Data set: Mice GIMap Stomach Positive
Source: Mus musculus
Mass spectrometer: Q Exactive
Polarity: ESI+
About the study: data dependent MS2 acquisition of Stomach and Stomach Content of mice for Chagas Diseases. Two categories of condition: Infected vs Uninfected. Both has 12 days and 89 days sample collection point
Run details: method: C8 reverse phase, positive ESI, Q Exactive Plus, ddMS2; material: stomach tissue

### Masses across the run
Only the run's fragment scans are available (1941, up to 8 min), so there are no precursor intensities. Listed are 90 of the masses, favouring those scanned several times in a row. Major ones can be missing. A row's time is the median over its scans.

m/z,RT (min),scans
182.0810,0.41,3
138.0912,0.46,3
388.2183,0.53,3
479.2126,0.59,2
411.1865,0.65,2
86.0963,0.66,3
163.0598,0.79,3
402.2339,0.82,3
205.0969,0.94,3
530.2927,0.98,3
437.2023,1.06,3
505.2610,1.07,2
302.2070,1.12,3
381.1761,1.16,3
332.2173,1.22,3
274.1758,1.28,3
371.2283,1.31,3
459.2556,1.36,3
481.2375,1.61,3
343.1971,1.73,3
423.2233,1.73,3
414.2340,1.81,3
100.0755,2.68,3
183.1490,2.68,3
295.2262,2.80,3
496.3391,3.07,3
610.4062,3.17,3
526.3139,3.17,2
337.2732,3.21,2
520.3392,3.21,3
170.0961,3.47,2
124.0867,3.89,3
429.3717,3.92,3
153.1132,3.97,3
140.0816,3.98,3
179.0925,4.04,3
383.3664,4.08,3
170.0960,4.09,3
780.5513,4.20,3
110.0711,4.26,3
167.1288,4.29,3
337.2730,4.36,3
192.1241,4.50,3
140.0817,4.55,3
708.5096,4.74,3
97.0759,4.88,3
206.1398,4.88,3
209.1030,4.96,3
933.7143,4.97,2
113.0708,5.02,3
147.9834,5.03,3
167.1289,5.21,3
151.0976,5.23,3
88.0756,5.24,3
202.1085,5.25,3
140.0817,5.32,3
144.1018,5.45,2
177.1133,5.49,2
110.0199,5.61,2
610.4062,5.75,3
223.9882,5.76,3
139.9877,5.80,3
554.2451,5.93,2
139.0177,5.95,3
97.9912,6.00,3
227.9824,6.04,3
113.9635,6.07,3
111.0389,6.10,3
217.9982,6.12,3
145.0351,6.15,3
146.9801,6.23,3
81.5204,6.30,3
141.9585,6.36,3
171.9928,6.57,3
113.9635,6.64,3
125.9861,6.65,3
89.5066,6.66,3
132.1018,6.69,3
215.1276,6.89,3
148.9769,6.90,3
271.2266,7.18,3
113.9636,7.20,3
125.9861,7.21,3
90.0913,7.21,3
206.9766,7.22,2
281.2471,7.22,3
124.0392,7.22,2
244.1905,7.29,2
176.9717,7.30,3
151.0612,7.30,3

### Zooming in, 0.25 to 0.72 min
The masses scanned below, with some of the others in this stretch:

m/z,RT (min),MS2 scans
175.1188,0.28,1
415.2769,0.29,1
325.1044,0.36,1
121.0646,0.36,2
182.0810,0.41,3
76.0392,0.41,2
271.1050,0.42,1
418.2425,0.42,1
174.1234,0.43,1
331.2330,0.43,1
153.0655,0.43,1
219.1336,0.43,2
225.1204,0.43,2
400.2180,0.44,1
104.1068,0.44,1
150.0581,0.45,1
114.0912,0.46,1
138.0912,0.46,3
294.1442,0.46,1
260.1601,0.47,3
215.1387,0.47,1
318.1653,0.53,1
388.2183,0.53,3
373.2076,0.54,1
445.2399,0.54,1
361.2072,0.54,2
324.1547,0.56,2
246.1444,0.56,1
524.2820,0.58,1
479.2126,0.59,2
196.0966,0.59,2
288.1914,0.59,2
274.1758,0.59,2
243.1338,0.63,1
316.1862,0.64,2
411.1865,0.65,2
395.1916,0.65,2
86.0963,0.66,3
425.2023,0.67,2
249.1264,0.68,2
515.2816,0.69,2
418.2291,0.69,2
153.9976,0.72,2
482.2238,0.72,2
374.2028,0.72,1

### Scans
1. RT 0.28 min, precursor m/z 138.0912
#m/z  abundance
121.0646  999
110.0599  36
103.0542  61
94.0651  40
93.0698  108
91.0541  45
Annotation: Composition C8H12NO+; not identified further. Estimated probability 1.00. Class: Benzene and substituted derivatives.
Fragment ions:
  121.0646 = C8H9O+ (NH3 lost)
  103.0542 = C8H7+ (H2O + NH3 lost)
  93.0698 = C7H9+ (CH3NO lost)
  91.0541 = C7H7+ (CH5NO lost)

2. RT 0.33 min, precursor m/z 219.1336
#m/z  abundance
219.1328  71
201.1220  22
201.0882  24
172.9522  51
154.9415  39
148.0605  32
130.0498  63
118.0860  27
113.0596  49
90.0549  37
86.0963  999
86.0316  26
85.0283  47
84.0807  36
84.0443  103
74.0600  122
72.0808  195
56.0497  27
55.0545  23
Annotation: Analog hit: gamma-Glutamyl-2-aminobutyric acid | CCC(NC(=O)CCC(N)C(=O)O)C(=O)O | [M+H]+ | delta -13.9793 | +H2 -O. That gives C9H18N2O4 ([M+H]+). Most simply a carbonyl reduced to CH2, position undetermined. The formula is firmer than the structure.
Fragment ions:
  219.1328 = precursor
  130.0498 = C5H8NO3+ (C4H11NO lost)
  118.0860 = C5H12NO2+
  86.0963 = C5H12N+
  84.0807 = C5H10N+
  84.0443 = C4H6NO+
  74.0600 = C3H8NO+
  72.0808 = C4H10N+
  56.0497 = C3H6N+

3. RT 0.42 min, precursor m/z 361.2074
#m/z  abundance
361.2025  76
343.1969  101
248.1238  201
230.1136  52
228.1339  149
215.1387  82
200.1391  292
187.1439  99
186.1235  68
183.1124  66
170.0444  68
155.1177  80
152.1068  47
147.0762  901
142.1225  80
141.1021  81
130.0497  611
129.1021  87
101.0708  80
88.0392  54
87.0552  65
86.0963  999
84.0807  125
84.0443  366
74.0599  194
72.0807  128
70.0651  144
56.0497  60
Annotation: Ion C15H29N4O6+, likely [M+H]+ of C15H28N4O6; structure open. Estimated probability 1.00.
Fragment ions:
  343.1969 = C15H27N4O5+ (H2O lost)
  248.1238 = C9H18N3O5+
  230.1136 = C9H16N3O4+
  228.1339 = C10H18N3O3+
  215.1387 = C10H19N2O3+
  200.1391 = C9H18N3O2+
  187.1439 = C9H19N2O2+
  186.1235 = C8H16N3O2+
  183.1124 = C9H15N2O2+
  170.0444 = C7H8NO4+
  155.1177 = C8H15N2O+
  152.1068 = C9H14NO+
  147.0762 = C5H11N2O3+
  142.1225 = C8H16NO+
  141.1021 = C7H13N2O+
  130.0497 = C5H8NO3+
  129.1021 = C6H13N2O+
  101.0708 = C4H9N2O+
  88.0392 = C3H6NO2+
  87.0552 = C3H7N2O+
  86.0963 = C5H12N+
  84.0807 = C5H10N+
  84.0443 = C4H6NO+
  74.0599 = C3H8NO+
  72.0807 = C4H10N+
  70.0651 = C4H8N+
  56.0497 = C3H6N+
Chance of each structure for C15H28N4O6 [M+H]+:
  Ile-Thr-Gln, CCC(C)C(N)C(=O)NC(C(=O)NC(CCC(N)=O)C(=O)O)C(C)O 15%
  Leu-Thr-Gln, CC(C)CC(N)C(=O)NC(C(=O)NC(CCC(N)=O)C(=O)O)C(C)O 4%
  something else 81%

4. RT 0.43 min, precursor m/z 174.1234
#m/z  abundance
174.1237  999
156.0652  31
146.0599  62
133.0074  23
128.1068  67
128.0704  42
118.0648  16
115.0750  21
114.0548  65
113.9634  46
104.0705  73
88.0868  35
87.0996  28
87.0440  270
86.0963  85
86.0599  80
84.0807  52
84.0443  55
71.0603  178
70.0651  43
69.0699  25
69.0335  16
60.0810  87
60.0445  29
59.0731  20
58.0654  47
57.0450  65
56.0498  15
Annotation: Ion C7H16N3O2+, likely [M+H]+ of C7H15N3O2; structure open. Estimated probability 0.86. Class: Carboxylic acids and derivatives.
Fragment ions:
  174.1237 = precursor
  128.0704 = C6H10NO2+ (CH6N2 lost)
  115.0750 = C6H11O2+ (CH5N3 lost)
  114.0548 = C5H8NO2+ (C2H8N2 lost)
  104.0705 = C4H10NO2+ (C3H6N2 lost)
  88.0868 = C3H10N3+ (C4H6O2 lost)
  87.0440 = C4H7O2+ (C3H9N3 lost)
  86.0963 = C5H12N+ (C2H4N2O2 lost)
  86.0599 = C4H8NO+ (C3H8N2O lost)
  84.0807 = C5H10N+ (C2H6N2O2 lost)
  84.0443 = C4H6NO+ (C3H10N2O lost)
  71.0603 = C3H7N2+
  70.0651 = C4H8N+
  69.0699 = C5H9+
  69.0335 = C4H5O+
  60.0810 = C3H10N+
  60.0445 = C2H6NO+
  58.0654 = C3H8N+
  57.0450 = C2H5N2+
  56.0498 = C3H6N+
Chance of each structure for C7H15N3O2 [M+H]+:
  CN=C(NC)NCCCC(=O)O (in silico) 18%
  C[N+](C)=C(N)NCCCC(=O)[O-] (in silico) 3%
  something else 79%

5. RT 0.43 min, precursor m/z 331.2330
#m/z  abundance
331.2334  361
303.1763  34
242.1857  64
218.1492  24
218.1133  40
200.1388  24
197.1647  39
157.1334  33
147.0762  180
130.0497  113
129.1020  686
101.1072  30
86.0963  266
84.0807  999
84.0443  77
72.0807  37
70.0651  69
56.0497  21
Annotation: [M+H]+ of C15H30N4O4; a weak lead is Lys-Ala-Leu, CC(C)CC(NC(=O)C(C)NC(=O)C(N)CCCCN)C(=O)O or something close to it. Estimated probability 0.52. Class: Polypeptides.
Fragment ions:
  331.2334 = precursor
  242.1857 = C12H24N3O2+ (C3H7NO2 lost)
  147.0762 = C5H11N2O3+
  130.0497 = C5H8NO3+
  129.1020 = C6H13N2O+
  86.0963 = C5H12N+
  84.0807 = C5H10N+
  84.0443 = C4H6NO+
  70.0651 = C4H8N+

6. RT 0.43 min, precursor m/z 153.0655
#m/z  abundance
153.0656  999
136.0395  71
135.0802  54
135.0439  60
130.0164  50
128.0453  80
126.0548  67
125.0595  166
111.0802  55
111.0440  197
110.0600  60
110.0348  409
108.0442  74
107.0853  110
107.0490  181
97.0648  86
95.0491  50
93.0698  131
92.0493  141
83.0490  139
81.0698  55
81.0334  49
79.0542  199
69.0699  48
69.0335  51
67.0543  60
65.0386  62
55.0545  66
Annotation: Composition C7H9N2O2+; not identified further. Estimated probability 0.95.
Fragment ions:
  153.0656 = precursor
  136.0395 = C7H6NO2+ (NH3 lost)
  126.0548 = C6H8NO2+ (HCN lost)
  111.0440 = C6H7O2+ (CH2N2 lost)
  110.0600 = C6H8NO+ (HNCO lost)
  108.0442 = C6H6NO+ (CH3NO lost)
  97.0648 = C6H9O+ (CN2O lost)
  95.0491 = C6H7O+ (CH2N2O lost)
  92.0493 = C6H6N+ (CH3NO2 lost)
  83.0490 = C5H7O+ (C2H2N2O lost)
  81.0698 = C6H9+ (CN2O2 lost)
  81.0334 = C5H5O+ (C2H4N2O lost)
  79.0542 = C6H7+ (CH2N2O2 lost)
  69.0699 = C5H9+ (C2N2O2 lost)
  69.0335 = C4H5O+ (C3H4N2O lost)
  67.0543 = C5H7+ (C2H2N2O2 lost)
  65.0386 = C5H5+ (C2H4N2O2 lost)
  55.0545 = C4H7+ (C3H2N2O2 lost)

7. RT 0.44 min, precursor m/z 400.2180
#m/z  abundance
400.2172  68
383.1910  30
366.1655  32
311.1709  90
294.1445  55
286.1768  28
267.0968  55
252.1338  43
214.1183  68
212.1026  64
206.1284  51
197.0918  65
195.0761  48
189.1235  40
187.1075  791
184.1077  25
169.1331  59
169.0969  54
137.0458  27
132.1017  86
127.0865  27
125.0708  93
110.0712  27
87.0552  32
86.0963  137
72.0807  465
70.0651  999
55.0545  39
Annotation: Ion C17H30N5O6+, likely [M+H]+ of C17H29N5O6; structure open. Estimated probability 0.94.
Fragment ions:
  400.2172 = precursor
  311.1709 = C14H23N4O4+ (C3H7NO2 lost)
  294.1445 = C14H20N3O4+
  267.0968 = C12H15N2O5+
  252.1338 = C12H18N3O3+
  214.1183 = C9H16N3O3+
  212.1026 = C9H14N3O3+
  206.1284 = C11H16N3O+
  197.0918 = C9H13N2O3+
  195.0761 = C9H11N2O3+
  189.1235 = C8H17N2O3+
  187.1075 = C8H15N2O3+
  169.1331 = C9H17N2O+
  169.0969 = C8H13N2O2+
  132.1017 = C6H14NO2+
  125.0708 = C6H9N2O+
  86.0963 = C5H12N+
  72.0807 = C4H10N+
  70.0651 = C4H8N+
Chance of each structure for C17H29N5O6 [M+H]+:
  CC(NC(=O)C1CCCN1C(=O)C(NC(=O)C(N)CC(N)=O)C(C)C)C(=O)O (in silico) 18%
  something else 82%

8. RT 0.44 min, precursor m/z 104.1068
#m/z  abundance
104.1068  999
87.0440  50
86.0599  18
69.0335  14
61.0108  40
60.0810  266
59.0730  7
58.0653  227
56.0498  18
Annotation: [M]+ of C5H14NO; best candidate, uncertain: Choline, C[N+](C)(C)CCO. Estimated probability 0.69. Class: Organonitrogen compounds.
Fragment ions:
  104.1068 = precursor
  60.0810 = C3H10N+ (C2H4O lost)
  58.0653 = C3H8N+ (C2H6O lost)
  56.0498 = C3H6N+
Chance of each structure for C5H14NO [M]+:
  Choline, C[N+](C)(C)CCO 69%
  something else 31%

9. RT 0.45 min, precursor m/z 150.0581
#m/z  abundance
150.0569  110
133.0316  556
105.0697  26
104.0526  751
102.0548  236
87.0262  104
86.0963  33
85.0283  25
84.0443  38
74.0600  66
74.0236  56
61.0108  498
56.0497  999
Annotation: [M+H]+, C5H11NO2S, CSCCC(N)C(=O)O, Methionine [level 2]. Class: Organic acids and derivatives > Carboxylic acids and derivatives.
Fragment ions:
  150.0569 = precursor
  133.0316 = C5H9O2S+ (NH3 lost)
  104.0526 = C4H10NS+ (CH2O2 lost)
  102.0548 = C4H8NO2+ (CH4S lost)
  87.0262 = C4H7S+ (CH5NO2 lost)
  85.0283 = C4H5O2+
  84.0443 = C4H6NO+
  74.0600 = C3H8NO+ (C2H4OS lost)
  74.0236 = C2H4NO2+ (C3H8S lost)
  61.0108 = C2H5S+ (C3H7NO2 lost)
  56.0497 = C3H6N+ (C2H6O2S lost)

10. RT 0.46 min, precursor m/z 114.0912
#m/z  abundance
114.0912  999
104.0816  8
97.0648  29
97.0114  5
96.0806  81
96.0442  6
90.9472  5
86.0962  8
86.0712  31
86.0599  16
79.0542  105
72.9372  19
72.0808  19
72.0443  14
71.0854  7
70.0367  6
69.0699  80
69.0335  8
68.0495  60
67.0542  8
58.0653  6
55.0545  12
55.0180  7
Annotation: Composition C6H12NO+; not identified further. Estimated probability 1.00.
Fragment ions:
  114.0912 = precursor
  97.0648 = C6H9O+ (NH3 lost)
  96.0806 = C6H10N+ (H2O lost)
  86.0962 = C5H12N+ (CO lost)
  86.0599 = C4H8NO+ (C2H4 lost)
  79.0542 = C6H7+ (H2O + NH3 lost)
  72.0808 = C4H10N+ (C2H2O lost)
  72.0443 = C3H6NO+ (C3H6 lost)
  71.0854 = C5H11+ (HNCO lost)
  69.0699 = C5H9+ (CH3NO lost)
  69.0335 = C4H5O+ (C2H7N lost)
  68.0495 = C4H6N+ (C2H6O lost)
  67.0542 = C5H7+ (CH5NO lost)
  58.0653 = C3H8N+ (C3H4O lost)
  55.0545 = C4H7+ (C2H5NO lost)
  55.0180 = C3H3O+ (C3H9N lost)

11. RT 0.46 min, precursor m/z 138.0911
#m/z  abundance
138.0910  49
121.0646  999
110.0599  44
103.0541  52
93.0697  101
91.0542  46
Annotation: Composition C8H12NO+; not identified further. Estimated probability 1.00. Class: Benzene and substituted derivatives.
Fragment ions:
  138.0910 = precursor
  121.0646 = C8H9O+ (NH3 lost)
  110.0599 = C6H8NO+ (C2H4 lost)
  103.0541 = C8H7+ (H2O + NH3 lost)
  93.0697 = C7H9+ (CH3NO lost)
  91.0542 = C7H7+ (CH5NO lost)

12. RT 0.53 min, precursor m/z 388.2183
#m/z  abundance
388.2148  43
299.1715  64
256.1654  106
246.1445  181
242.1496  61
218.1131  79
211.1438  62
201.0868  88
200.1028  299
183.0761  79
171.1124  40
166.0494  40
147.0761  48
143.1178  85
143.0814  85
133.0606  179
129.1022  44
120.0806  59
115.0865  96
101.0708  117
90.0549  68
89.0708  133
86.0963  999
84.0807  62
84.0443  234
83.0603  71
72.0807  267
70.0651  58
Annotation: Ion C16H30N5O6+, likely [M+H]+ of C16H29N5O6; structure open. Estimated probability 0.95.
Fragment ions:
  388.2148 = precursor
  299.1715 = C13H23N4O4+ (C3H7NO2 lost)
  256.1654 = C12H22N3O3+
  246.1445 = C10H20N3O4+
  242.1496 = C11H20N3O3+
  218.1131 = C8H16N3O4+
  211.1438 = C11H19N2O2+
  201.0868 = C8H13N2O4+
  200.1028 = C8H14N3O3+
  183.0761 = C8H11N2O3+
  171.1124 = C8H15N2O2+
  147.0761 = C5H11N2O3+
  143.1178 = C7H15N2O+
  143.0814 = C6H11N2O2+
  133.0606 = C4H9N2O3+
  129.1022 = C6H13N2O+
  120.0806 = C8H10N+
  115.0865 = C5H11N2O+
  101.0708 = C4H9N2O+
  90.0549 = C3H8NO2+
  89.0708 = C3H9N2O+
  86.0963 = C5H12N+
  84.0807 = C5H10N+
  84.0443 = C4H6NO+
  83.0603 = C4H7N2+
  72.0807 = C4H10N+
  70.0651 = C4H8N+
Chance of each structure for C16H29N5O6 [M+H]+:
  CC(C)CC(NC(=O)C(C)NC(=O)C(C)N)C(=O)NC(CC(N)=O)C(=O)O (in silico) 13%
  something else 87%

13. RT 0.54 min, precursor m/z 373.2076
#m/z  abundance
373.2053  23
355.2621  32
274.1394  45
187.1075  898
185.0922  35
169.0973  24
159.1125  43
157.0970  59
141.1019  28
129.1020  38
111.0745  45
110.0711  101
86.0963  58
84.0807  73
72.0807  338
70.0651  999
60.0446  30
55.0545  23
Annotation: Composition C16H29N4O6+; not identified further. Estimated probability 1.00. Class: Polypeptides.
Fragment ions:
  373.2053 = precursor
  274.1394 = C11H20N3O5+ (C5H9NO lost)
  187.1075 = C8H15N2O3+
  159.1125 = C7H15N2O2+
  157.0970 = C7H13N2O2+
  110.0711 = C5H8N3+
  86.0963 = C5H12N+
  84.0807 = C5H10N+
  72.0807 = C4H10N+
  70.0651 = C4H8N+

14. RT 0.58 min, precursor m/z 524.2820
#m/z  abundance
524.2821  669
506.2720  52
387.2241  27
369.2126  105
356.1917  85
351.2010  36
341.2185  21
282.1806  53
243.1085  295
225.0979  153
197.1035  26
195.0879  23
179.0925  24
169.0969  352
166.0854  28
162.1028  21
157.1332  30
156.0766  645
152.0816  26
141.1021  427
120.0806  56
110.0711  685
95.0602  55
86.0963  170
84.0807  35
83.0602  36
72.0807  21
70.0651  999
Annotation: Ion C23H38N7O7+, likely [M+H]+ of C23H37N7O7; structure open. Estimated probability 1.00. Class: Polypeptides.
Fragment ions:
  524.2821 = precursor
  506.2720 = C23H36N7O6+ (H2O lost)
  369.2126 = C17H29N4O5+
  356.1917 = C15H26N5O5+
  282.1806 = C14H24N3O3+
  243.1085 = C9H15N4O4+
  225.0979 = C9H13N4O3+
  169.0969 = C8H13N2O2+
  156.0766 = C6H10N3O2+
  141.1021 = C7H13N2O+
  120.0806 = C8H10N+
  110.0711 = C5H8N3+
  95.0602 = C5H7N2+
  86.0963 = C5H12N+
  70.0651 = C4H8N+
Chance of each structure for C23H37N7O7 [M+H]+:
  CC(C)CC(NC(=O)C(C)NC(=O)C1CCCN1)C(=O)NC(CO)C(=O)NC(Cc1cnc[nH]1)C(=O)O (in silico) 13%
  something else 87%

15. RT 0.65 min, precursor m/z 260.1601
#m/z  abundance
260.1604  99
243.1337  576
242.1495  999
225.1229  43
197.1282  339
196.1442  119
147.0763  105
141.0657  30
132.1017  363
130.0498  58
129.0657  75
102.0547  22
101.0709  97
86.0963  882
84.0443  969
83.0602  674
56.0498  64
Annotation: Ion C11H22N3O4+, likely [M+H]+ of C11H21N3O4; structure open. Estimated probability 0.98. Class: Carboxylic acids and derivatives.
Fragment ions:
  260.1604 = precursor
  243.1337 = C11H19N2O4+ (NH3 lost)
  242.1495 = C11H20N3O3+ (H2O lost)
  225.1229 = C11H17N2O3+ (H2O + NH3 lost)
  197.1282 = C10H17N2O2+ (CH5NO2 lost)
  196.1442 = C10H18N3O+ (CH2O2 + H2O lost)
  147.0763 = C5H11N2O3+
  132.1017 = C6H14NO2+
  130.0498 = C5H8NO3+
  129.0657 = C5H9N2O2+
  101.0709 = C4H9N2O+
  86.0963 = C5H12N+
  84.0443 = C4H6NO+
  83.0602 = C4H7N2+
  56.0498 = C3H6N+
Chance of each structure for C11H21N3O4 [M+H]+:
  Gln-Ile, CCC(C)C(NC(=O)C(N)CCC(N)=O)C(=O)O 10%
  Gln-Leu, CC(C)CC(NC(=O)C(N)CCC(N)=O)C(=O)O 6%
  something else 84%

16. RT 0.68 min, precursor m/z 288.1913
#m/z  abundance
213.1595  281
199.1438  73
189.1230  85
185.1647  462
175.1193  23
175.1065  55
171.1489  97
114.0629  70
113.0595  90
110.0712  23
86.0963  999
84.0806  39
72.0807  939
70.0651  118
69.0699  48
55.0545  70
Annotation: Ion C13H26N3O4+, likely [M+H]+ of C13H25N3O4; structure open. Estimated probability 0.99. Class: Polypeptides.
Fragment ions:
  213.1595 = C11H21N2O2+ (C2H5NO2 lost)
  199.1438 = C10H19N2O2+ (C3H7NO2 lost)
  189.1230 = C8H17N2O3+ (C5H9NO lost)
  185.1647 = C10H21N2O+
  171.1489 = C9H19N2O+
  113.0595 = C6H9O2+
  86.0963 = C5H12N+
  72.0807 = C4H10N+
  70.0651 = C4H8N+
  69.0699 = C5H9+
  55.0545 = C4H7+
Chance of each structure for C13H25N3O4 [M+H]+:
  Ile-Val-Gly, CCC(C)C(N)C(=O)NC(C(=O)NCC(=O)O)C(C)C 43%
  Val-Ile-Gly, CCC(C)C(NC(=O)C(N)C(C)C)C(=O)NCC(=O)O 4%
  something else 53%

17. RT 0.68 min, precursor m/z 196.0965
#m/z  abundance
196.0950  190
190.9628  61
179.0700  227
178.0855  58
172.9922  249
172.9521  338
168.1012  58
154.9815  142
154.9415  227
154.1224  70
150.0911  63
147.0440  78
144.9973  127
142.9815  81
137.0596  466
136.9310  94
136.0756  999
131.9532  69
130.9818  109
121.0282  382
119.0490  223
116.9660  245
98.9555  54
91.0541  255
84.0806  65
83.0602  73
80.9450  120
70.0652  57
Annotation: Composition C10H14NO3+; not identified further. Estimated probability 1.00.
Fragment ions:
  196.0950 = precursor
  179.0700 = C10H11O3+ (NH3 lost)
  178.0855 = C10H12NO2+ (H2O lost)
  168.1012 = C9H14NO2+ (CO lost)
  150.0911 = C9H12NO+ (CH2O2 lost)
  147.0440 = C9H7O2+
  137.0596 = C8H9O2+ (C2H5NO lost)
  136.0756 = C8H10NO+ (C2H4O2 lost)
  121.0282 = C7H5O2+ (C3H9NO lost)
  119.0490 = C8H7O+ (C2H7NO2 lost)
  91.0541 = C7H7+
  84.0806 = C5H10N+
  70.0652 = C4H8N+
Chance of each structure for C10H13NO3 [M+H]+:
  Tyrosine methyl ester, COC(=O)C(N)Cc1ccc(O)cc1 28%
  COC(=O)C(N)CC1C=CC=CC1=O 3%
  something else 69%

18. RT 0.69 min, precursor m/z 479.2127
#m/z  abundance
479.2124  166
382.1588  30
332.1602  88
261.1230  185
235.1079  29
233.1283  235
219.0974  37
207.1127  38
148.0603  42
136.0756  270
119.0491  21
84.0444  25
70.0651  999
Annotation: Ion C22H31N4O8+, likely [M+H]+ of C22H30N4O8; structure open. Estimated probability 1.00. Class: Polypeptides.
Fragment ions:
  479.2124 = precursor
  332.1602 = C17H22N3O4+
  261.1230 = C14H17N2O3+
  233.1283 = C13H17N2O2+
  148.0603 = C5H10NO4+
  136.0756 = C8H10NO+
  70.0651 = C4H8N+
Chance of each structure for C22H30N4O8 [M+H]+:
  CC(NC(=O)C(Cc1ccc(O)cc1)NC(=O)C1CCCN1)C(=O)NC(CCC(=O)O)C(=O)O (in silico) 21%
  something else 79%

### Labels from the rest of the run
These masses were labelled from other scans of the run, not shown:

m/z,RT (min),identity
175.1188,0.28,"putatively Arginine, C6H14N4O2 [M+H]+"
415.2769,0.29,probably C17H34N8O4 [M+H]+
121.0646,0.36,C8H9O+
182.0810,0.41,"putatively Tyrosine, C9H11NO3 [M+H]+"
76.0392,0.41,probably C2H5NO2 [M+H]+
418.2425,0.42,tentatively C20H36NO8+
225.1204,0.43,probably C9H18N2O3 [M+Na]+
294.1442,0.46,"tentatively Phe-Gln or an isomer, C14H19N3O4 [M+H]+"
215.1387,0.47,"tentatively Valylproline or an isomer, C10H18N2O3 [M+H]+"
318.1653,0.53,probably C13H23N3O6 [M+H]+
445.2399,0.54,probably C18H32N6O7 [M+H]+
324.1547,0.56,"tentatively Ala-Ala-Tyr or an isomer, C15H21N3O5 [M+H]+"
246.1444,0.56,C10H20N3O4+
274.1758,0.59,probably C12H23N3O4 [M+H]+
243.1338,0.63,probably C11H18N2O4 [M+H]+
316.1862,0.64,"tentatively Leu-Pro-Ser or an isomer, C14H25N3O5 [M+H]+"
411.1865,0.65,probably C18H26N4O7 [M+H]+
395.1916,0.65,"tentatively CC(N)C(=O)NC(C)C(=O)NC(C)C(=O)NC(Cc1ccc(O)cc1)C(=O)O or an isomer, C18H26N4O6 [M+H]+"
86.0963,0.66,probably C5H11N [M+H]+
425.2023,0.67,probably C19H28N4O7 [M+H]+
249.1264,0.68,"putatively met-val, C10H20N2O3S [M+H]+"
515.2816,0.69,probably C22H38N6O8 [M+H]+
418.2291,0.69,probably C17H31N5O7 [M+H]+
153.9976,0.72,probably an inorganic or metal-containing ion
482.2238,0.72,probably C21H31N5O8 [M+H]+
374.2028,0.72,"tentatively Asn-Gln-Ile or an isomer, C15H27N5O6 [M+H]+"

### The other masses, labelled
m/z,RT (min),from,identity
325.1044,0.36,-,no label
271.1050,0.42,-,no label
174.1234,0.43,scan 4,probably C7H15N3O2 [M+H]+
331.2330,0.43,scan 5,"tentatively Lys-Ala-Leu or an isomer, C15H30N4O4 [M+H]+"
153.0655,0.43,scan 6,C7H9N2O2+
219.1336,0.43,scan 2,probably C9H18N2O4 [M+H]+
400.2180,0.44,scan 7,probably C17H29N5O6 [M+H]+
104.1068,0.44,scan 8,"tentatively Choline, C5H14NO [M]+"
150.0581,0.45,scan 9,"putatively Methionine, C5H11NO2S [M+H]+"
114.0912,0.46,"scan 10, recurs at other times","C6H12NO+ (perhaps background, or a peak's tail)"
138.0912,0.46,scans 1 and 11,C8H12NO+
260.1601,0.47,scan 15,probably C11H21N3O4 [M+H]+
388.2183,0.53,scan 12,probably C16H29N5O6 [M+H]+
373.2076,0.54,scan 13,C16H29N4O6+
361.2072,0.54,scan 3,probably C15H28N4O6 [M+H]+
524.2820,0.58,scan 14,probably C23H37N7O7 [M+H]+
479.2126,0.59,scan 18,probably C22H30N4O8 [M+H]+
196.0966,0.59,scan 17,C10H14NO3+
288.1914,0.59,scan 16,probably C13H25N3O4 [M+H]+